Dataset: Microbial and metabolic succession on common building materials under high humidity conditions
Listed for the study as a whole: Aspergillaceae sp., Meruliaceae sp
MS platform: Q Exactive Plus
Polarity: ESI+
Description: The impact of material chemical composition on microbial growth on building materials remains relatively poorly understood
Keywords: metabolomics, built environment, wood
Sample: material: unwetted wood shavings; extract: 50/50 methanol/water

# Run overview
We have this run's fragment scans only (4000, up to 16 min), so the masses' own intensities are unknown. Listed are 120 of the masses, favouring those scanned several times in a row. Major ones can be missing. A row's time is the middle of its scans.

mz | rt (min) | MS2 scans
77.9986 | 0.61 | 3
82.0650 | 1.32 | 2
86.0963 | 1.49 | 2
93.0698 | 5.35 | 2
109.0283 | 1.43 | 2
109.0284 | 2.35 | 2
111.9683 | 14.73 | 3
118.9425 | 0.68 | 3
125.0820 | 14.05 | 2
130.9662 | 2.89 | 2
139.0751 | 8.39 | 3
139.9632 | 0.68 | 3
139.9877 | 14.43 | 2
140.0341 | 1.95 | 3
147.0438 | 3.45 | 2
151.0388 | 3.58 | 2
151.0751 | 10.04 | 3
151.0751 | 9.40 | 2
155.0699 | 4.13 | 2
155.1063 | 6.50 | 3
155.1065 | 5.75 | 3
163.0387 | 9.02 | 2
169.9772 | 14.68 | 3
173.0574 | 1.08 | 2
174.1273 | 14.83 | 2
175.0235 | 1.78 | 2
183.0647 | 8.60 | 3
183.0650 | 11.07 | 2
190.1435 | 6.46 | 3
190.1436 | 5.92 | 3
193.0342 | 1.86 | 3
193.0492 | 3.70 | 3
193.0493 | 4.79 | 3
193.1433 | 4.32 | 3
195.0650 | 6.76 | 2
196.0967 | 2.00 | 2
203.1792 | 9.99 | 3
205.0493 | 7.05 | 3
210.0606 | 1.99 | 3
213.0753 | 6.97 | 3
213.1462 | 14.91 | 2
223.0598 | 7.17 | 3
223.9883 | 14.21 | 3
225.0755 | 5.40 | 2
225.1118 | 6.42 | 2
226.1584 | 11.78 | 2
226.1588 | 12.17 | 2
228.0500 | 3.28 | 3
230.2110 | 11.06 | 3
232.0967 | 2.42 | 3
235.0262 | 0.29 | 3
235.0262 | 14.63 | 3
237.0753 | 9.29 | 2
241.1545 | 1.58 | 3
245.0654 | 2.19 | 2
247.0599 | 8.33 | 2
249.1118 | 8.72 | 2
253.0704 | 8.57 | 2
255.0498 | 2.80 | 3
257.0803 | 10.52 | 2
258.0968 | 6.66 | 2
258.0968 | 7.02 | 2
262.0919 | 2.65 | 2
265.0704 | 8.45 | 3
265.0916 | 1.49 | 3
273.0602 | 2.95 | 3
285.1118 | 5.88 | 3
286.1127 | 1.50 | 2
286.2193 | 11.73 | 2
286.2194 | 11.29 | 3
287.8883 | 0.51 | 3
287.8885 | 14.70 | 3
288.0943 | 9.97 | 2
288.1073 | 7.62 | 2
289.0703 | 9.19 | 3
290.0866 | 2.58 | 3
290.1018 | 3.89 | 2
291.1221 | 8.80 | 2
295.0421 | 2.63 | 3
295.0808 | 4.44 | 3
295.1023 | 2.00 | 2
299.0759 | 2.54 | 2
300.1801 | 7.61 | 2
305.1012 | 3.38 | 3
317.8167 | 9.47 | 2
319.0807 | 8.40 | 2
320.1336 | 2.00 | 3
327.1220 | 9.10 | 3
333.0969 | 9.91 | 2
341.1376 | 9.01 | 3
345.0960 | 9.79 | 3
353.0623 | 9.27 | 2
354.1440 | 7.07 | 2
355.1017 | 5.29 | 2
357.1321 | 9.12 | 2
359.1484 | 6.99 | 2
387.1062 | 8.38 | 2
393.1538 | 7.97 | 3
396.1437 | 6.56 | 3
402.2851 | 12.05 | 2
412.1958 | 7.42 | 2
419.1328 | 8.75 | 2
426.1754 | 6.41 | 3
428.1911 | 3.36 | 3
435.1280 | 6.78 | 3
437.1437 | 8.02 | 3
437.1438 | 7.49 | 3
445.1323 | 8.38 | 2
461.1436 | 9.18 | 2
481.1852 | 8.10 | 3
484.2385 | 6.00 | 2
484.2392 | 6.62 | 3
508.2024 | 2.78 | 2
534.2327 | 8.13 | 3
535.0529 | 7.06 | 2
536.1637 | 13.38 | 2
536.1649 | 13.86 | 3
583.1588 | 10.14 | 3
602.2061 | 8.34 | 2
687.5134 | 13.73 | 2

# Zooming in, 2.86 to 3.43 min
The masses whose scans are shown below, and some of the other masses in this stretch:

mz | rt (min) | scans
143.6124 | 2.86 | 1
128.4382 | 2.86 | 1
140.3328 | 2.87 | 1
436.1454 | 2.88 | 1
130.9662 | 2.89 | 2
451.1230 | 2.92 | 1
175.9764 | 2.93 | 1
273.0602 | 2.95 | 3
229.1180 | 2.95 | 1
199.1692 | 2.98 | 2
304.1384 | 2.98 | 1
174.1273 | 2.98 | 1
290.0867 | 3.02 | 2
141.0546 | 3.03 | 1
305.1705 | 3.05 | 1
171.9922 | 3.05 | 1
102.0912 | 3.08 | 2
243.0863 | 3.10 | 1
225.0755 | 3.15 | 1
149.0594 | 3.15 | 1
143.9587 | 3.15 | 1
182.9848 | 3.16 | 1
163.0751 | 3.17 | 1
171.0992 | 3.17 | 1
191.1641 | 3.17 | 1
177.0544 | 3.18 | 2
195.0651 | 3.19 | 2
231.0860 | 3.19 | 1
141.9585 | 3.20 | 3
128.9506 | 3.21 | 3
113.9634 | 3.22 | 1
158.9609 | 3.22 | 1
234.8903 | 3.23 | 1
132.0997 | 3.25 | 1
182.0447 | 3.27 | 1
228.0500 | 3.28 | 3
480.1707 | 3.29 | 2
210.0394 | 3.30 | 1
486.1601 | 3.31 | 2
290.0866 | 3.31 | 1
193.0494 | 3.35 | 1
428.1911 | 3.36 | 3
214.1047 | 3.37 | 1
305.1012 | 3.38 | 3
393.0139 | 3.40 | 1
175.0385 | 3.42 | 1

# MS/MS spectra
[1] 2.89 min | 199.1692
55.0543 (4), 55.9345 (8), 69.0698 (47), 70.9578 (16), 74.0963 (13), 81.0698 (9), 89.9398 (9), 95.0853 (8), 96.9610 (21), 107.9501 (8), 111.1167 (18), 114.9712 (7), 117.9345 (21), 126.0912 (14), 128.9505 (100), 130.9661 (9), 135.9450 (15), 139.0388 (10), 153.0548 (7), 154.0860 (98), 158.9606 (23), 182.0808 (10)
C12H23O2+; most likely C12H22O2 as [M+H]+. No structure assigned. Much of the strong signal is not assigned to this ion.

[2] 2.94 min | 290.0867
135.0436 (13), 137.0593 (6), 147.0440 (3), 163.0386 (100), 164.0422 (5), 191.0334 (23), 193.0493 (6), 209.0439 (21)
Composition C11H16NO8+; not identified further. (p = 1.00)

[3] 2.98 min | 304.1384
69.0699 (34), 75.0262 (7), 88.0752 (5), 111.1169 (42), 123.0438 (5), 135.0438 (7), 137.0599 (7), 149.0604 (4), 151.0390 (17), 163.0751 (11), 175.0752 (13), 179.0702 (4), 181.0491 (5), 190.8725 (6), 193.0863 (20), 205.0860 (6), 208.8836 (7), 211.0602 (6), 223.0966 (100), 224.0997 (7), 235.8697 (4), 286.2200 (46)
Ion formula probably C13H22NO7+. (p = 0.63)

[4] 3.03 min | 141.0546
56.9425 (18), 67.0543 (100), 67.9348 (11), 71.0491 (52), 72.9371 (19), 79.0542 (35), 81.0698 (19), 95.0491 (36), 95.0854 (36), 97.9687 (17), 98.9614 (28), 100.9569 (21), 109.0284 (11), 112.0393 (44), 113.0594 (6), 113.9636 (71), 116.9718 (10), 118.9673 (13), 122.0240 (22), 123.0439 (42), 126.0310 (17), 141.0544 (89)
Losses from the precursor: H2O to 123.0439, CH4O to 109.0284, CH2O2 to 95.0491, C2H2O3 to 67.0543. C7H9O3+; most likely C7H8O3 as [M+H]+. No structure assigned. (p = 0.75)

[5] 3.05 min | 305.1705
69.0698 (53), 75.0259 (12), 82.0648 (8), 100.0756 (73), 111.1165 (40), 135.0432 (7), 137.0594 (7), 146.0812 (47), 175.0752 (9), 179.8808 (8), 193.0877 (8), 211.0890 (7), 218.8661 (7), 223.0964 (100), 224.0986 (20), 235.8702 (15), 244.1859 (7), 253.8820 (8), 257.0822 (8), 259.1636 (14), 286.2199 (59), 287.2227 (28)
Ion formula probably C13H25N2O6+. (p = 0.51)

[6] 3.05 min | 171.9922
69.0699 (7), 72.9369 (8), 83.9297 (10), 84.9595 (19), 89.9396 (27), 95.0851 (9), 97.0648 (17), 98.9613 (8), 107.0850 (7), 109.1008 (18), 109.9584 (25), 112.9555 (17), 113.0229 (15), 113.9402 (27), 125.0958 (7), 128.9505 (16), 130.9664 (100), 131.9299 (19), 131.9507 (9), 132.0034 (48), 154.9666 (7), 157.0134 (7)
Likely inorganic or metal-containing ion. (p = 0.80)

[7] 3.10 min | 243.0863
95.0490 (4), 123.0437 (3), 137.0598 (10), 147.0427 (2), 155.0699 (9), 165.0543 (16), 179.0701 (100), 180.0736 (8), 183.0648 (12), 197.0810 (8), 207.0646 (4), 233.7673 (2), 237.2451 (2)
C11H15O6+; most likely C11H14O6 as [M+H]+. No structure assigned. (p = 0.99)

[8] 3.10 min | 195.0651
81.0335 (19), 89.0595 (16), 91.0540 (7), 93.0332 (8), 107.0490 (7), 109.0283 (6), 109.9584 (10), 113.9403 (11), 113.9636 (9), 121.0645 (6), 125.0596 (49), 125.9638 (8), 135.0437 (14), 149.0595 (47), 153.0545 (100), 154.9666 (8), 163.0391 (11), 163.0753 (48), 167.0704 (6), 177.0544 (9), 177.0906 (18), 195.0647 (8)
C10H11O4+; most likely C10H10O4 as [M+H]+. No structure assigned. (p = 0.77)

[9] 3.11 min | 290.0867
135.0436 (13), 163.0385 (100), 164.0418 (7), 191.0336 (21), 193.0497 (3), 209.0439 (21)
Composition C11H16NO8+; not identified further. (p = 1.00)

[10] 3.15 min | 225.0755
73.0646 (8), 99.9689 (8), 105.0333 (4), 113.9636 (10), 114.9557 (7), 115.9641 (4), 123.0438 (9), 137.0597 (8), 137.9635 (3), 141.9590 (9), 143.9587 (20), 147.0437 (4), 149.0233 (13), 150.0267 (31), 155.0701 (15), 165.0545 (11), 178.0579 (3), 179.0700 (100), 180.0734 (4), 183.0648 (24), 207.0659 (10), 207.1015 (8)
C11H13O5+; most likely C11H12O5 as [M+H]+. No structure assigned. (p = 0.94)

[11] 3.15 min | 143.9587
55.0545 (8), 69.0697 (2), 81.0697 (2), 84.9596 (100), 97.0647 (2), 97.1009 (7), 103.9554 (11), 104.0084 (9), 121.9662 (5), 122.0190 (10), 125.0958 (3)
No formula scored well. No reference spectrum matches.

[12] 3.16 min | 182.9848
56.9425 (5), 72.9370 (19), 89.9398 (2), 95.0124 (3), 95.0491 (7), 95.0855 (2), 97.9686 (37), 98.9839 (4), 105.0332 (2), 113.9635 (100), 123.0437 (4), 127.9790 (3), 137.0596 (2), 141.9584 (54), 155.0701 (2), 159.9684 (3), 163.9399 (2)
Likely inorganic or metal-containing ion. (p = 0.80)

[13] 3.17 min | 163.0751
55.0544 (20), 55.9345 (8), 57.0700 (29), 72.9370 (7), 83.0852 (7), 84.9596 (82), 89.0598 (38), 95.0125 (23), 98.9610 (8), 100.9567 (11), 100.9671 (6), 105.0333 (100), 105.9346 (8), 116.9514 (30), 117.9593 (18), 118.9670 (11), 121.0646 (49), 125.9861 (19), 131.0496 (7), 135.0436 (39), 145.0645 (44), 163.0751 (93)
Losses from the precursor: H2O to 145.0645, C2H4 to 135.0436, C2H2O to 121.0646, C5H8 to 95.0125. C10H11O2+; most likely C10H10O2 as [M+H]+. No structure assigned. (p = 0.76).
Ranked candidates for C10H10O2 [M+H]+:
Benzoylacetone, CC(=O)CC(=O)c1ccccc1 (16%)
none of these (84%)

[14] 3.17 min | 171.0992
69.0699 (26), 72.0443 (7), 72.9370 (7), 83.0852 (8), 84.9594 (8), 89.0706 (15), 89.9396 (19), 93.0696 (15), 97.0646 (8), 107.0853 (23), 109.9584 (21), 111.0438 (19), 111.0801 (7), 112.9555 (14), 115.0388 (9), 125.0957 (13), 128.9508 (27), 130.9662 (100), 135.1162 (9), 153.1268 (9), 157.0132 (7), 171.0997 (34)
Composition C7H16NaO3+; not identified further. Another ion of the same compound would help confirm this. Much of the strong signal is not assigned to this ion.

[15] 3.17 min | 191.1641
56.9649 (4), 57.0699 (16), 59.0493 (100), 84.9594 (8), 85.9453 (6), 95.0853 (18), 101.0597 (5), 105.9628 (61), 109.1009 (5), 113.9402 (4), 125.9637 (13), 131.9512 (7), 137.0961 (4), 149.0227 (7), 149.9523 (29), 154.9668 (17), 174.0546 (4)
C10H23O3+; most likely C10H22O3 as [M+H]+. No structure assigned. (p = 0.87)

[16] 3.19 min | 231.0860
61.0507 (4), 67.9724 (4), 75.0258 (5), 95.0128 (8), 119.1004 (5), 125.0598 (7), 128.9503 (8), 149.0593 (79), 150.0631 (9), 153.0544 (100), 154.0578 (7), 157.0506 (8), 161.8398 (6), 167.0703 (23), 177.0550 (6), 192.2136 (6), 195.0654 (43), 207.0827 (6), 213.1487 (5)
Composition C10H15O6+; not identified further. (p = 0.91)

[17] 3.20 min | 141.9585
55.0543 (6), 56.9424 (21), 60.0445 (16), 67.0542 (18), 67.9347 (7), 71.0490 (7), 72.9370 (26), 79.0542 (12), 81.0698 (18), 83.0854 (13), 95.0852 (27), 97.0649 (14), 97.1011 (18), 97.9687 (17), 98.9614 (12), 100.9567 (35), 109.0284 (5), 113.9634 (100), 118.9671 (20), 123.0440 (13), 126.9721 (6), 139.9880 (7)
Likely iron adduct ion: FeC3H4NO2+. (p = 0.97)

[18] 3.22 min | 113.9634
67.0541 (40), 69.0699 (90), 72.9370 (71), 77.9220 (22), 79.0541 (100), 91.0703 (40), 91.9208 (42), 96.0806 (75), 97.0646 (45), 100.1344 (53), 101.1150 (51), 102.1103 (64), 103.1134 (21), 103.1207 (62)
No formula scored well. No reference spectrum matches.

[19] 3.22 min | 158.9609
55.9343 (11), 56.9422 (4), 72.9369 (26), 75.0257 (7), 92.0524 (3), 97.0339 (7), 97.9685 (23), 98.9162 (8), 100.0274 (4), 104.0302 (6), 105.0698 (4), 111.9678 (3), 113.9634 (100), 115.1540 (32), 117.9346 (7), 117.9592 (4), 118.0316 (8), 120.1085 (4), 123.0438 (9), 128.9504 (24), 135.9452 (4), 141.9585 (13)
Likely inorganic or metal-containing ion. (p = 0.80)

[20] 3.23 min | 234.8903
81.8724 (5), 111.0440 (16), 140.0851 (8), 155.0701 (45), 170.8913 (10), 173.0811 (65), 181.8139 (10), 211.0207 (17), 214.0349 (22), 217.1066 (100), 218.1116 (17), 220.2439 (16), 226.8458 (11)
No formula scored well. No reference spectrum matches.

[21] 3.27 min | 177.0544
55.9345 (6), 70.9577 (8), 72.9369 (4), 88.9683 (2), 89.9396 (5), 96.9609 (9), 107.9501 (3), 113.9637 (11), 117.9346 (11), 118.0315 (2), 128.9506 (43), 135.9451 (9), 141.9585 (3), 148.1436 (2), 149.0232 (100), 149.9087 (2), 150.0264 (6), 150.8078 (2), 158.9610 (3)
Losses from the precursor: C2H4 to 149.0232. [M+H-H2O]+ of C10H10O4; best candidate, uncertain: Monoethyl phthalate, CCOC(=O)c1ccccc1C(=O)O. (p = 0.52).
Ranked candidates for C10H10O4 [M+H-H2O]+:
Monoethyl phthalate, CCOC(=O)c1ccccc1C(=O)O (52%)
none of these (48%)

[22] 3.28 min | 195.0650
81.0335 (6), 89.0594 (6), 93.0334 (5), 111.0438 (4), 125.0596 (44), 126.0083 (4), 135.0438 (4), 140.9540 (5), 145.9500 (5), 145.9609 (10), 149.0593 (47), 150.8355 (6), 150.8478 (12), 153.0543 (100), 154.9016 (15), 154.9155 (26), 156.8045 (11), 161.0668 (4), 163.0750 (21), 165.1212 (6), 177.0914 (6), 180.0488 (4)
Losses from the precursor: C2H2O to 153.0543, CH2O2 to 149.0593. C10H11O4+; most likely C10H10O4 as [M+H]+. No structure assigned. This scan alone may not settle the call. (p = 0.72)

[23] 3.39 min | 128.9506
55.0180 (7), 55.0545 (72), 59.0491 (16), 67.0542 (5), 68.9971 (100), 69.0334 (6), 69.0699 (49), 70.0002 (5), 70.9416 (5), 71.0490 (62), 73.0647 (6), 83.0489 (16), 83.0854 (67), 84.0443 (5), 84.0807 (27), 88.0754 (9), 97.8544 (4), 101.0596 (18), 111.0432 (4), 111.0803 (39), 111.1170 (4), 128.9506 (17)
No formula scored well. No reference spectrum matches.

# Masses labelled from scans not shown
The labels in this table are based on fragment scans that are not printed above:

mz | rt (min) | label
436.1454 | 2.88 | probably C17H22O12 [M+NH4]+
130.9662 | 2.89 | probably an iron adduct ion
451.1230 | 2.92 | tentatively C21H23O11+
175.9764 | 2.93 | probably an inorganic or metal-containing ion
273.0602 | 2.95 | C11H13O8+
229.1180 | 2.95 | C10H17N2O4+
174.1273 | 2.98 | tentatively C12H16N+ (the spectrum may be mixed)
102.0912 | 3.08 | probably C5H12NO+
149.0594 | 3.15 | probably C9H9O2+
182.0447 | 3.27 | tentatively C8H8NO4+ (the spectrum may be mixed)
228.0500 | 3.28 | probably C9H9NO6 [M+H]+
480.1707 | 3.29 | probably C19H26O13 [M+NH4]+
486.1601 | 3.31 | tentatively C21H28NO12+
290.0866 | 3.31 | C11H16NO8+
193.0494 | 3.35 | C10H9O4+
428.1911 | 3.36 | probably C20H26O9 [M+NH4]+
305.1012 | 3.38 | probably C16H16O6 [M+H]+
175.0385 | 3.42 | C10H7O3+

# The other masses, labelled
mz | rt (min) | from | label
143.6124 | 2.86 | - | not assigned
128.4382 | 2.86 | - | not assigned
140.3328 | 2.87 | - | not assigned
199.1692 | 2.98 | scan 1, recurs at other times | probably C12H22O2 [M+H]+ (the spectrum may be mixed) (perhaps background, or a peak's tail)
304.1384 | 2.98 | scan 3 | tentatively C13H22NO7+
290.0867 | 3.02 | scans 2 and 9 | C11H16NO8+
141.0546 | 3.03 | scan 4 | probably C7H8O3 [M+H]+
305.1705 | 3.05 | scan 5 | tentatively C13H25N2O6+
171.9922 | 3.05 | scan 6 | probably an inorganic or metal-containing ion
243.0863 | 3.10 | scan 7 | probably C11H14O6 [M+H]+
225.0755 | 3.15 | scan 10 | probably C11H12O5 [M+H]+
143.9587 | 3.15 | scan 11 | not assigned
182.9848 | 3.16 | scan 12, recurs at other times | probably an inorganic or metal-containing ion (perhaps background, or a peak's tail)
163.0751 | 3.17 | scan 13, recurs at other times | probably C10H10O2 [M+H]+ (perhaps background, or a peak's tail)
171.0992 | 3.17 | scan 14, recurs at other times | probably C7H16NaO3+ (the spectrum may be mixed) (perhaps background, or a peak's tail)
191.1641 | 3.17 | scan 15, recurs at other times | probably C10H22O3 [M+H]+ (perhaps background, or a peak's tail)
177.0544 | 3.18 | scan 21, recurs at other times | tentatively Monoethyl phthalate, C10H10O4 [M+H-H2O]+, usually a lab contaminant (perhaps background, or a peak's tail)
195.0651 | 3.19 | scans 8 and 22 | probably C10H10O4 [M+H]+
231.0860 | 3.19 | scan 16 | C10H15O6+
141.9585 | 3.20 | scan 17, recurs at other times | probably an iron adduct ion (perhaps background, or a peak's tail)
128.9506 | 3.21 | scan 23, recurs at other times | not assigned (perhaps background, or a peak's tail)
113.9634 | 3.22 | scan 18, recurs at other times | not assigned (perhaps background, or a peak's tail)
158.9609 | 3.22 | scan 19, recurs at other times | probably an inorganic or metal-containing ion (perhaps background, or a peak's tail)
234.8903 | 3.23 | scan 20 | not assigned
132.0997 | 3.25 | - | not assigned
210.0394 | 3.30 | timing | probably [M+H-H2O]+ of the molecule that gives 228.0500 (C9H9NO6)
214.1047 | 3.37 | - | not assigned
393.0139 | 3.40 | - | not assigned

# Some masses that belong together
- At 3.28 min, 2 masses probably come from one molecule, C9H9NO6: 228.0500 [M+H]+ and 210.0394 [M+H-H2O]+.